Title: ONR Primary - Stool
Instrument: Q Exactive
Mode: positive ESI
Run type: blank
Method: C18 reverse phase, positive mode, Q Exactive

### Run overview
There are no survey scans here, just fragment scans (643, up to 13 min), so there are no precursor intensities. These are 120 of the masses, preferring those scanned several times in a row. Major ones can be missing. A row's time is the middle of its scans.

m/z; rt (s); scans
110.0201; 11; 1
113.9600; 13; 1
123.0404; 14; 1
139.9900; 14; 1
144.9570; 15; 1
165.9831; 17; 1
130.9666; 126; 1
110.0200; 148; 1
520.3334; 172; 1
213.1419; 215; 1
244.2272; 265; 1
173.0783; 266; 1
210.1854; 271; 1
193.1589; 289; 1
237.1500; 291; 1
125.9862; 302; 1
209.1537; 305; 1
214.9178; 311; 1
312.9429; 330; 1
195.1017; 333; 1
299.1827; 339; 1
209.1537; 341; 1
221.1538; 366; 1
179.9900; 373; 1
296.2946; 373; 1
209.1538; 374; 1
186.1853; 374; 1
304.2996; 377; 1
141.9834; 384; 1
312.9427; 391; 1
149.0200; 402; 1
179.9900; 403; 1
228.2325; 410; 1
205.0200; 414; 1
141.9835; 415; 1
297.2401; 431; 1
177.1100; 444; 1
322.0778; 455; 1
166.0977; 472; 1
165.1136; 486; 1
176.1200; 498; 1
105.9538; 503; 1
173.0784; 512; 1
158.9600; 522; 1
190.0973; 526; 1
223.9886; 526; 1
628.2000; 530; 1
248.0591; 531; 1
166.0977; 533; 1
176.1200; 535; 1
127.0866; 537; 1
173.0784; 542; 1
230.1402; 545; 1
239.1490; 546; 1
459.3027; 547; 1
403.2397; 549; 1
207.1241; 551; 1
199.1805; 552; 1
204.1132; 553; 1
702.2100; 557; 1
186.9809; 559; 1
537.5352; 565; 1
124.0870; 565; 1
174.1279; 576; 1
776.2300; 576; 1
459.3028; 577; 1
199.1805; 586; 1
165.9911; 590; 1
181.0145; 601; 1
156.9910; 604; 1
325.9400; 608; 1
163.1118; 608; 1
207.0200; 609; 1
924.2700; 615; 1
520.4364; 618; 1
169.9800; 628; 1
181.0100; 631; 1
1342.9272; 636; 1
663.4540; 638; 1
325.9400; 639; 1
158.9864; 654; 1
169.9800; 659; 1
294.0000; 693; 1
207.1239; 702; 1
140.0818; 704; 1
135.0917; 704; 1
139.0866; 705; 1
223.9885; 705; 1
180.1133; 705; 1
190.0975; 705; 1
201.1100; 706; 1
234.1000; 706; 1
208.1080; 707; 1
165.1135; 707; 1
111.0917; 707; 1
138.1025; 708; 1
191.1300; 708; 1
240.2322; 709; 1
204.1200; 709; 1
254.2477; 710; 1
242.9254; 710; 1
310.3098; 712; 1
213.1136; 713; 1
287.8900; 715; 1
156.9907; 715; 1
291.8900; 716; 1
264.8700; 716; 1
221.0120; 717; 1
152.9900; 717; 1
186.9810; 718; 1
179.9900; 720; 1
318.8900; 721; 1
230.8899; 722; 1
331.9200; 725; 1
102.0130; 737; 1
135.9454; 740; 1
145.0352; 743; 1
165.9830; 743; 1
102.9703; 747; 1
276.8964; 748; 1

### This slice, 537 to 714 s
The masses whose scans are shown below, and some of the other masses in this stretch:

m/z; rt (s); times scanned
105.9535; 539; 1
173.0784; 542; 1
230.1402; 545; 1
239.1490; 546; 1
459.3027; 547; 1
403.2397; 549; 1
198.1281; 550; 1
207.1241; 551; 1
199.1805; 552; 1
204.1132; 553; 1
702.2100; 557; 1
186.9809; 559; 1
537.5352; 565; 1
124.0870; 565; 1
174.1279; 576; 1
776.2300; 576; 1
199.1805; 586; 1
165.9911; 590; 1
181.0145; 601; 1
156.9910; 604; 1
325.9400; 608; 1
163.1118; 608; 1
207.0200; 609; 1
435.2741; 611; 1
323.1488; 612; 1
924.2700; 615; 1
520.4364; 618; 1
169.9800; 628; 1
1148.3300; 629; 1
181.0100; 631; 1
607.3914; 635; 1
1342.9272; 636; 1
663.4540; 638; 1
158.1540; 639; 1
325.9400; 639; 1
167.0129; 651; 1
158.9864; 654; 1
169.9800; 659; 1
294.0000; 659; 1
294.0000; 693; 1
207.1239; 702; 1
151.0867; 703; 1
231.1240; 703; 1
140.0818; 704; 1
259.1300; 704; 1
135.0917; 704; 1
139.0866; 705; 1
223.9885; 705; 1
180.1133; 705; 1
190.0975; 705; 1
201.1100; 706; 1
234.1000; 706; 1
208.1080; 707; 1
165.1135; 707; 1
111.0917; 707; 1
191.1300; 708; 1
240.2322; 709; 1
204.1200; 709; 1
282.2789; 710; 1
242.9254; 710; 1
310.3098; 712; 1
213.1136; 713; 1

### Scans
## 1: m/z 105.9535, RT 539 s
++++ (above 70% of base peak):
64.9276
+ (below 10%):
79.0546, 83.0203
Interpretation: Reads as inorganic or metal-containing ion. This scan alone may not settle the call. Estimated probability 0.78.

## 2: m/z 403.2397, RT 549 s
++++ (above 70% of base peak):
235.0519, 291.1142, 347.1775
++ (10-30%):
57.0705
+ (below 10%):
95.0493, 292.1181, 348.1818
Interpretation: Likely formula C24H35O3P ([M+H]+, ion C24H36O3P+). Estimated probability 0.97. Likely class: Benzene and substituted derivatives.
Fragment ions:
  57.0705 C4H9+
  235.0519 C12H12O3P+
  291.1142 C16H20O3P+
  347.1775 C20H28O3P+ loss of C4H8
Possible structures for C24H35O3P [M+H]+ (probability):
  12% CC(C)(C)c1ccc(OP(O)Oc2ccc(C(C)(C)C)cc2C(C)(C)C)cc1
  9% CC(C)(C)c1ccc(OP(O)Oc2ccccc2C(C)(C)C)c(C(C)(C)C)c1
  4% CCCCOP(Oc1ccc(C(C)(C)C)cc1)Oc1ccc(C(C)(C)C)cc1 (in silico)
  75% something else

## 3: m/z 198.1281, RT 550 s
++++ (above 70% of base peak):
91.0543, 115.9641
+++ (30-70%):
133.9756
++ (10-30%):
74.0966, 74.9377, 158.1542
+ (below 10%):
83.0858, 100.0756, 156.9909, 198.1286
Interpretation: Ion formula C14H16N+; adduct and structure open. Some main peaks are unassigned, so the spectrum may be mixed.

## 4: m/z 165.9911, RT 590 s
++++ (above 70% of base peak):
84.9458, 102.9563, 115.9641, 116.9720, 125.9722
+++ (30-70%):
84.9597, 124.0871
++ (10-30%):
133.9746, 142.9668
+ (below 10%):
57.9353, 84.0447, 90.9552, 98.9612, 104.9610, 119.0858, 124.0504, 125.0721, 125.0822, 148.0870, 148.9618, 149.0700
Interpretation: Reads as inorganic or metal-containing ion. Estimated probability 0.80.

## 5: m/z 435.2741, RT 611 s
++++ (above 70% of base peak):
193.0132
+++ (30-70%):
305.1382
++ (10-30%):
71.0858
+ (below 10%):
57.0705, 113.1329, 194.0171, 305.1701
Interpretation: Likely formula C25H38O6 ([M+H]+, ion C25H39O6+). Estimated probability 0.98. Likely class: Benzene and substituted derivatives.
Fragment ions:
  57.0705 C4H9+
  71.0858 C5H11+
  113.1329 C8H17+
  193.0132 C9H5O5+
  305.1382 C17H21O5+
Possible structures for C25H38O6 [M+H]+ (probability):
  10% 2,5-bis(2-ethylhexoxycarbonyl)benzoic acid, CCCCC(CC)COC(=O)c1ccc(C(=O)OCC(CC)CCCC)c(C(=O)O)c1
  6% 2,4-Di-(2-ethylhexyl) trimellitate, CCCCC(CC)COC(=O)c1ccc(C(=O)O)c(C(=O)OCC(CC)CCCC)c1
  6% 3,4-bis(2-ethylhexoxycarbonyl)benzoic acid, CCCCC(CC)COC(=O)c1ccc(C(=O)O)cc1C(=O)OCC(CC)CCCC
  4% 2,5-bis(octoxycarbonyl)benzoic acid, CCCCCCCCOC(=O)c1ccc(C(=O)OCCCCCCCC)c(C(=O)O)c1
  74% something else

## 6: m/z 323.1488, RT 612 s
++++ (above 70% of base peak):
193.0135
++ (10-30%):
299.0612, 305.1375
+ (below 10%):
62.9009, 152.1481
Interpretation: Likely formula C17H22O6 ([M+H]+, ion C17H23O6+). Estimated probability 0.75. Likely class: Benzene and substituted derivatives.
Fragment ions:
  193.0135 C9H5O5+
  305.1375 C17H21O5+ loss of H2O
Possible structures for C17H22O6 [M+H]+ (probability):
  10% 4-octoxycarbonylbenzene-1,3-dicarboxylic acid, CCCCCCCCOC(=O)c1ccc(C(=O)O)cc1C(=O)O
  4% 4-(2-ethylhexoxycarbonyl)benzene-1,3-dicarboxylic acid, CCCCC(CC)COC(=O)c1ccc(C(=O)O)cc1C(=O)O
  86% something else

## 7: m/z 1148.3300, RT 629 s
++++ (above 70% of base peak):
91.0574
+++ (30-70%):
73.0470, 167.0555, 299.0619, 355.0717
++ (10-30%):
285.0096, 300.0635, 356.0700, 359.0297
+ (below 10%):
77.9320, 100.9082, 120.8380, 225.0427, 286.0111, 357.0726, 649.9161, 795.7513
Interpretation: Reads as siloxane background ion. Estimated probability 0.95.

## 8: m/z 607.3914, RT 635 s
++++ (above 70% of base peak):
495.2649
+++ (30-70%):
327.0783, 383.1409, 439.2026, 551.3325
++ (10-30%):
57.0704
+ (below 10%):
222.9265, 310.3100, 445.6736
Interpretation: Likely formula C38H55O4P ([M+H]+, ion C38H56O4P+). Estimated probability 0.97. Likely class: Organic phosphoric acids and derivatives.
Fragment ions:
  57.0704 C4H9+
  327.0783 C18H16O4P+
  383.1409 C22H24O4P+
  439.2026 C26H32O4P+
  495.2649 C30H40O4P+
Possible structures for C38H55O4P [M+H]+ (probability):
  15% CC(C)(C)c1ccc(OP(=O)(Oc2ccc(C(C)(C)C)cc2C(C)(C)C)Oc2ccc(C(C)(C)C)cc2C(C)(C)C)cc1 (in silico)
  14% (2-tert-butylphenyl) bis(2,4-ditert-butylphenyl) phosphate, CC(C)(C)c1ccc(OP(=O)(Oc2ccccc2C(C)(C)C)Oc2ccc(C(C)(C)C)cc2C(C)(C)C)c(C(C)(C)C)c1
  71% something else

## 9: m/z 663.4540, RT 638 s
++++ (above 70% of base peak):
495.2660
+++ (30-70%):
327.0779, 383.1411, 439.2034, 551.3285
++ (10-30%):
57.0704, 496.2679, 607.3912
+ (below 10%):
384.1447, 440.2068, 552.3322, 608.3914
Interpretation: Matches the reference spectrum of Tris(2,4-di-tert-butylphenyl)phosphate. Formula C42H63O4P, ion [M+H]+, structure CC(C)(C)c1ccc(OP(=O)(Oc2ccc(C(C)(C)C)cc2C(C)(C)C)Oc2ccc(C(C)(C)C)cc2C(C)(C)C)c(C(C)(C)C)c1. Class: Organic phosphoric acids and derivatives.
Fragment ions:
  327.0779 C18H16O4P+
  383.1411 C22H24O4P+
  439.2034 C26H32O4P+
  495.2660 C30H40O4P+
  551.3285 C34H48O4P+
  607.3912 C38H56O4P+ loss of C4H8

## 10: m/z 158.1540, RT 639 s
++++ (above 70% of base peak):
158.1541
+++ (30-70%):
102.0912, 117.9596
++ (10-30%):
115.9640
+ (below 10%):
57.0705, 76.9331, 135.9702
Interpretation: Likely formula C9H19NO ([M+H]+, ion C9H20NO+).

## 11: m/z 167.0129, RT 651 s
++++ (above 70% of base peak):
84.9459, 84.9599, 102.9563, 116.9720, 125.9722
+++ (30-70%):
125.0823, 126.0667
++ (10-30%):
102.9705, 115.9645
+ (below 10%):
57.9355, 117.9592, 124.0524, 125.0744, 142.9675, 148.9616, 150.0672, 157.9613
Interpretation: Reads as inorganic or metal-containing ion. Estimated probability 0.80.

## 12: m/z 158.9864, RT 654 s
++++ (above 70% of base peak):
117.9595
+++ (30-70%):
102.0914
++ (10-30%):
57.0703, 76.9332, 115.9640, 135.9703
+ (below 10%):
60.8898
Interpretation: Reads as inorganic or metal-containing ion. Estimated probability 0.80.

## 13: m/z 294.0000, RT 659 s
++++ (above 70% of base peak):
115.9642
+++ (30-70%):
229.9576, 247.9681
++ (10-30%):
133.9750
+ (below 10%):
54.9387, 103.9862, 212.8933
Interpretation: Reads as inorganic or metal-containing ion. Estimated probability 0.80.

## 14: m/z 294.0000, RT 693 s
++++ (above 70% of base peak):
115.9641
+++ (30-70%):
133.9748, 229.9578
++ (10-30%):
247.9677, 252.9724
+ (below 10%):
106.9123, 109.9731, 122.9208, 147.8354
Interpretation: Reads as inorganic or metal-containing ion. Estimated probability 0.80.

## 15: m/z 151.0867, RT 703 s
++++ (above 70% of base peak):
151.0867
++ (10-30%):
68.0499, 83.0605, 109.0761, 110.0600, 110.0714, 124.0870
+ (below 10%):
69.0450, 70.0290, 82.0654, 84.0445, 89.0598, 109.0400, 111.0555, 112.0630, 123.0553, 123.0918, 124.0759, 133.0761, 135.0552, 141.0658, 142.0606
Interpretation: Ion formula C8H11N2O+; adduct and structure open. Estimated probability 0.97.
Fragment ions:
  68.0499 C4H6N+ loss of C4H5NO
  69.0450 C3H5N2+ loss of C5H6O
  70.0290 C3H4NO+ loss of C5H7N
  82.0654 C5H8N+ loss of C3H3NO
  83.0605 C4H7N2+ loss of C4H4O
  84.0445 C4H6NO+ loss of C4H5N
  109.0400 C5H5N2O+ loss of C3H6
  109.0761 C6H9N2+ loss of C2H2O
  110.0600 C6H8NO+ loss of C2H3N
  111.0555 C5H7N2O+ loss of C3H4
  123.0553 C6H7N2O+ loss of C2H4
  123.0918 C7H11N2+ loss of CO
  124.0759 C7H10NO+ loss of HCN
  133.0761 C8H9N2+ loss of H2O
  135.0552 C7H7N2O+ loss of CH4
  151.0867 C8H11N2O+ (precursor)

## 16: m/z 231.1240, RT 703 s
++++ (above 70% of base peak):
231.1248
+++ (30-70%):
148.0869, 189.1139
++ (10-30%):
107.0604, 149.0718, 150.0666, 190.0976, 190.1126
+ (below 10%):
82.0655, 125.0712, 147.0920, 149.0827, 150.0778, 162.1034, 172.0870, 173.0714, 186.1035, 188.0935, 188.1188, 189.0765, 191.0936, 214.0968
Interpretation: Likely formula C12H14N4O ([M+H]+, ion C12H15N4O+). Estimated probability 0.74.
Fragment ions:
  82.0655 C5H8N+
  107.0604 C6H7N2+
  125.0712 C6H9N2O+
  147.0920 C9H11N2+ loss of C3H4N2O
  148.0869 C8H10N3+ loss of C4H5NO
  149.0718 C8H9N2O+ loss of C4H6N2
  149.0827 C7H9N4+ loss of C5H6O
  150.0666 C7H8N3O+ loss of C5H7N
  172.0870 C10H10N3+ loss of C2H5NO
  173.0714 C10H9N2O+ loss of C2H6N2
  186.1035 C11H12N3+ loss of CH3NO
  188.1188 C11H14N3+ loss of HNCO
  189.0765 C9H9N4O+ loss of C3H6
  189.1139 C10H13N4+ loss of C2H2O
  190.0976 C10H12N3O+ loss of C2H3N
  214.0968 C12H12N3O+ loss of NH3
  231.1248 C12H15N4O+ (precursor)

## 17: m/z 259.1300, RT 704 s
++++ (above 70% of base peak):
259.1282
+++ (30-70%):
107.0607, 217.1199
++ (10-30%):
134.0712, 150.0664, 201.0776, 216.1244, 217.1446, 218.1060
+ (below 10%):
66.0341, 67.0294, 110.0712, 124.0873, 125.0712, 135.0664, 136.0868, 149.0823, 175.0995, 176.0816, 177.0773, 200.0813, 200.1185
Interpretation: Mass differences fit C2H2O to 217.1199, HNCO to 216.1244.

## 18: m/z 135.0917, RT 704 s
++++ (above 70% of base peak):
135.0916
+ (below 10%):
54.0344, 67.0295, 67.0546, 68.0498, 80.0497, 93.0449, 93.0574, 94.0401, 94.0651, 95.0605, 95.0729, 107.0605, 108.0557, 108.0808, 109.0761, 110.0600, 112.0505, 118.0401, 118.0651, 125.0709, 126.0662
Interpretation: Ion formula C8H11N2+; adduct and structure open. Estimated probability 0.99.
Fragment ions:
  54.0344 C3H4N+ loss of C5H7N
  67.0295 C3H3N2+ loss of C5H8
  67.0546 C5H7+ loss of C3H4N2
  68.0498 C4H6N+ loss of C4H5N
  80.0497 C5H6N+ loss of C3H5N
  93.0449 C5H5N2+ loss of C3H6
  94.0651 C6H8N+ loss of C2H3N
  95.0605 C5H7N2+ loss of C3H4
  107.0605 C6H7N2+ loss of C2H4
  108.0808 C7H10N+ loss of HCN
  109.0761 C6H9N2+ loss of C2H2
  118.0651 C8H8N+ loss of NH3
  135.0916 C8H11N2+ (precursor)

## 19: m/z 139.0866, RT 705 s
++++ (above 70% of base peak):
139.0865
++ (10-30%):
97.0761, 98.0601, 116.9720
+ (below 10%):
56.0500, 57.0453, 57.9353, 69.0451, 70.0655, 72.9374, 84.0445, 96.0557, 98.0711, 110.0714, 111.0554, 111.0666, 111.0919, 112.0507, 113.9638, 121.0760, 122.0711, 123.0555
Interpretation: Ion formula C7H11N2O+; adduct and structure open. Estimated probability 0.91.
Fragment ions:
  56.0500 C3H6N+ loss of C4H5NO
  57.0453 C2H5N2+ loss of C5H6O
  69.0451 C3H5N2+ loss of C4H6O
  70.0655 C4H8N+ loss of C3H3NO
  84.0445 C4H6NO+ loss of C3H5N
  97.0761 C5H9N2+ loss of C2H2O
  98.0601 C5H8NO+ loss of C2H3N
  111.0554 C5H7N2O+ loss of C2H4
  111.0919 C6H11N2+ loss of CO
  121.0760 C7H9N2+ loss of H2O
  123.0555 C6H7N2O+ loss of CH4
  139.0865 C7H11N2O+ (precursor)

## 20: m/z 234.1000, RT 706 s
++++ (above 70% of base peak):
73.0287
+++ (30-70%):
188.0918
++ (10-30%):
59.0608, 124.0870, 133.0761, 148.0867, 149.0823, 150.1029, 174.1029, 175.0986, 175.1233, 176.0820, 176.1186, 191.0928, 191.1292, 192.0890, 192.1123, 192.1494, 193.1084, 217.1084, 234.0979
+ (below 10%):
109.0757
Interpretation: Mass differences fit C2H2O to 192.0890.

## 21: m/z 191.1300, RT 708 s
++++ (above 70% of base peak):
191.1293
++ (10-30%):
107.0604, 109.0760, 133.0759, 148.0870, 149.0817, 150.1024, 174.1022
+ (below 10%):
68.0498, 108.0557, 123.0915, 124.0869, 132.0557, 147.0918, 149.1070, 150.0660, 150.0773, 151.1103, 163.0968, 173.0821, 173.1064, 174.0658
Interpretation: Ion formula C10H15N4+; adduct and structure open. Estimated probability 0.99.
Fragment ions:
  68.0498 C4H6N+
  107.0604 C6H7N2+ loss of C4H8N2
  108.0557 C5H6N3+ loss of C5H9N
  109.0760 C6H9N2+ loss of C4H6N2
  123.0915 C7H11N2+ loss of C3H4N2
  124.0869 C6H10N3+ loss of C4H5N
  132.0557 C7H6N3+ loss of C3H9N
  133.0759 C8H9N2+ loss of C2H6N2
  147.0918 C9H11N2+ loss of CH4N2
  148.0870 C8H10N3+ loss of C2H5N
  149.0817 C7H9N4+ loss of C3H6
  149.1070 C9H13N2+ loss of CH2N2
  150.1024 C8H12N3+ loss of C2H3N
  151.1103 C8H13N3+•
  163.0968 C8H11N4+ loss of C2H4
  174.1022 C10H12N3+ loss of NH3
  191.1293 C10H15N4+ (precursor)

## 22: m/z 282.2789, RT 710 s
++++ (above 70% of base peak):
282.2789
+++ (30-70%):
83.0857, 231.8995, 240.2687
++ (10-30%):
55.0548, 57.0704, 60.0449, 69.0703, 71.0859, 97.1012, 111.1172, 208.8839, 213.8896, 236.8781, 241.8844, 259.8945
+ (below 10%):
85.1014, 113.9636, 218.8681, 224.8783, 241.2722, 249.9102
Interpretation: Ion formula C18H36NO+; adduct and structure open. Estimated probability 1.00.
Fragment ions:
  55.0548 C4H7+
  57.0704 C4H9+
  60.0449 C2H6NO+
  69.0703 C5H9+
  71.0859 C5H11+
  83.0857 C6H11+
  85.1014 C6H13+
  97.1012 C7H13+
  111.1172 C8H15+
  240.2687 C16H34N+ loss of C2H2O
  282.2789 C18H36NO+ (precursor)
Possible structures (probability):
  9% CCCCCCC=CCCCCCCCCNC(C)=O as [M+H]+ (in silico)
  3% N-[(2S,3R)-3-hydroxyhexadecan-2-yl]acetamide, CCCCCCCCCCCCCC(O)C(C)NC(C)=O as [M+H-H2O]+
  88% something else

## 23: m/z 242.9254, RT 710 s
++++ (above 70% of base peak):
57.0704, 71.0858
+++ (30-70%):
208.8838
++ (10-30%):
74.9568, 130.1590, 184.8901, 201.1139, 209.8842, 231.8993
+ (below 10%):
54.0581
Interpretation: Reads as inorganic or metal-containing ion. This scan alone may not settle the call. Estimated probability 0.78.

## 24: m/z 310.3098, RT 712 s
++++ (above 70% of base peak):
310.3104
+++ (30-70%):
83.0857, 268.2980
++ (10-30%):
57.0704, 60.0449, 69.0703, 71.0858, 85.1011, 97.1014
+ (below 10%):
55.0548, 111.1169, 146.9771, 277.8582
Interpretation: Ion formula C20H40NO+; adduct and structure open. Estimated probability 1.00.
Fragment ions:
  55.0548 C4H7+
  57.0704 C4H9+
  60.0449 C2H6NO+
  69.0703 C5H9+
  71.0858 C5H11+
  83.0857 C6H11+
  85.1011 C6H13+
  97.1014 C7H13+
  111.1169 C8H15+
  310.3104 C20H40NO+ (precursor)

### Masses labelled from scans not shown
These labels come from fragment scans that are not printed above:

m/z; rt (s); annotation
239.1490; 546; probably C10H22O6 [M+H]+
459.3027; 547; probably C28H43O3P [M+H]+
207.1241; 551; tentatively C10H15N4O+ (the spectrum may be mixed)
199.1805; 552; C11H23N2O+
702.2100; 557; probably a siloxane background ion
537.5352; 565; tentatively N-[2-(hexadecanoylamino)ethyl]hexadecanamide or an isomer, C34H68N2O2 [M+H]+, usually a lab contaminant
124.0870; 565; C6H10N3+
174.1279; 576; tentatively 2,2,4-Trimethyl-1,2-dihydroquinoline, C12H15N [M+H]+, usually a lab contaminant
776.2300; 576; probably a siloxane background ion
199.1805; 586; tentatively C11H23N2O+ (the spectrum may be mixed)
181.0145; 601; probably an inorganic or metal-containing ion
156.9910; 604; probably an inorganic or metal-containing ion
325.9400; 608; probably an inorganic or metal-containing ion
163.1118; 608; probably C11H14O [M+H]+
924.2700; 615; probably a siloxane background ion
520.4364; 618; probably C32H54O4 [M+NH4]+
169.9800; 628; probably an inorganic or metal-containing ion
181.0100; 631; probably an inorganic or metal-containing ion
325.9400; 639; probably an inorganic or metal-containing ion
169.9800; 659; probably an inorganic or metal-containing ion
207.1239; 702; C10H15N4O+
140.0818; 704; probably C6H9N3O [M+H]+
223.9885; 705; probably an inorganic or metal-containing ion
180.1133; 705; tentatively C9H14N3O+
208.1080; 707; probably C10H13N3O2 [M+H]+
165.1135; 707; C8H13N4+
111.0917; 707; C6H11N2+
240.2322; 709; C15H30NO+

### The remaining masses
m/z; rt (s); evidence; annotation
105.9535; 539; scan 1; probably an inorganic or metal-containing ion
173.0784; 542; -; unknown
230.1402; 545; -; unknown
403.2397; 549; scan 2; probably C24H35O3P [M+H]+
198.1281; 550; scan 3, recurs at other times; probably C14H16N+ (the spectrum may be mixed) (perhaps background, or a peak's tail)
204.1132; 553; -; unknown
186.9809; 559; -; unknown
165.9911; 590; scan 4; probably an inorganic or metal-containing ion
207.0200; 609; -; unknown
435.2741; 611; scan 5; probably C25H38O6 [M+H]+
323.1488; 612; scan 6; probably C17H22O6 [M+H]+
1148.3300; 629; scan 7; probably a siloxane background ion
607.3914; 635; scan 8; probably C38H55O4P [M+H]+
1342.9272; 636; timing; probably [2M+NH4]+ of the molecule that gives 663.4540 (putatively Tris(2,4-di-tert-butylphenyl)phosphate), usually a lab contaminant
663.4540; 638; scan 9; putatively Tris(2,4-di-tert-butylphenyl)phosphate, C42H63O4P [M+H]+, usually a lab contaminant
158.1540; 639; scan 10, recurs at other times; probably C9H19NO [M+H]+ (perhaps background, or a peak's tail)
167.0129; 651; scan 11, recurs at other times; probably an inorganic or metal-containing ion (perhaps background, or a peak's tail)
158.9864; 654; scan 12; probably an inorganic or metal-containing ion
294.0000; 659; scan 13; probably an inorganic or metal-containing ion
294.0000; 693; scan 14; probably an inorganic or metal-containing ion
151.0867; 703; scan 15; C8H11N2O+
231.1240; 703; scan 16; probably C12H14N4O [M+H]+
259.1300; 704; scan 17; unknown
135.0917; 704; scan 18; C8H11N2+
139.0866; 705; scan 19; C7H11N2O+
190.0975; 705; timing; probably [M+H-H2O]+ of the molecule that gives 208.1080 (C10H13N3O2)
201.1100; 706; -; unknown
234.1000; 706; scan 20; unknown
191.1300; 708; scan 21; C10H15N4+
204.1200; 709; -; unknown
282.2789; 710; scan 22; C18H36NO+
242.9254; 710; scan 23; probably an inorganic or metal-containing ion
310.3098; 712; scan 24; C20H40NO+
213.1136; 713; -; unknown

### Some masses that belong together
- At 638 s, 2 masses probably come from one molecule, putatively Tris(2,4-di-tert-butylphenyl)phosphate (C42H63O4P), usually a lab contaminant: 663.4540 [M+H]+ and 1342.9272 [2M+NH4]+.
- At 707 s, 2 masses probably come from one molecule, C10H13N3O2: 208.1080 [M+H]+ and 190.0975 [M+H-H2O]+.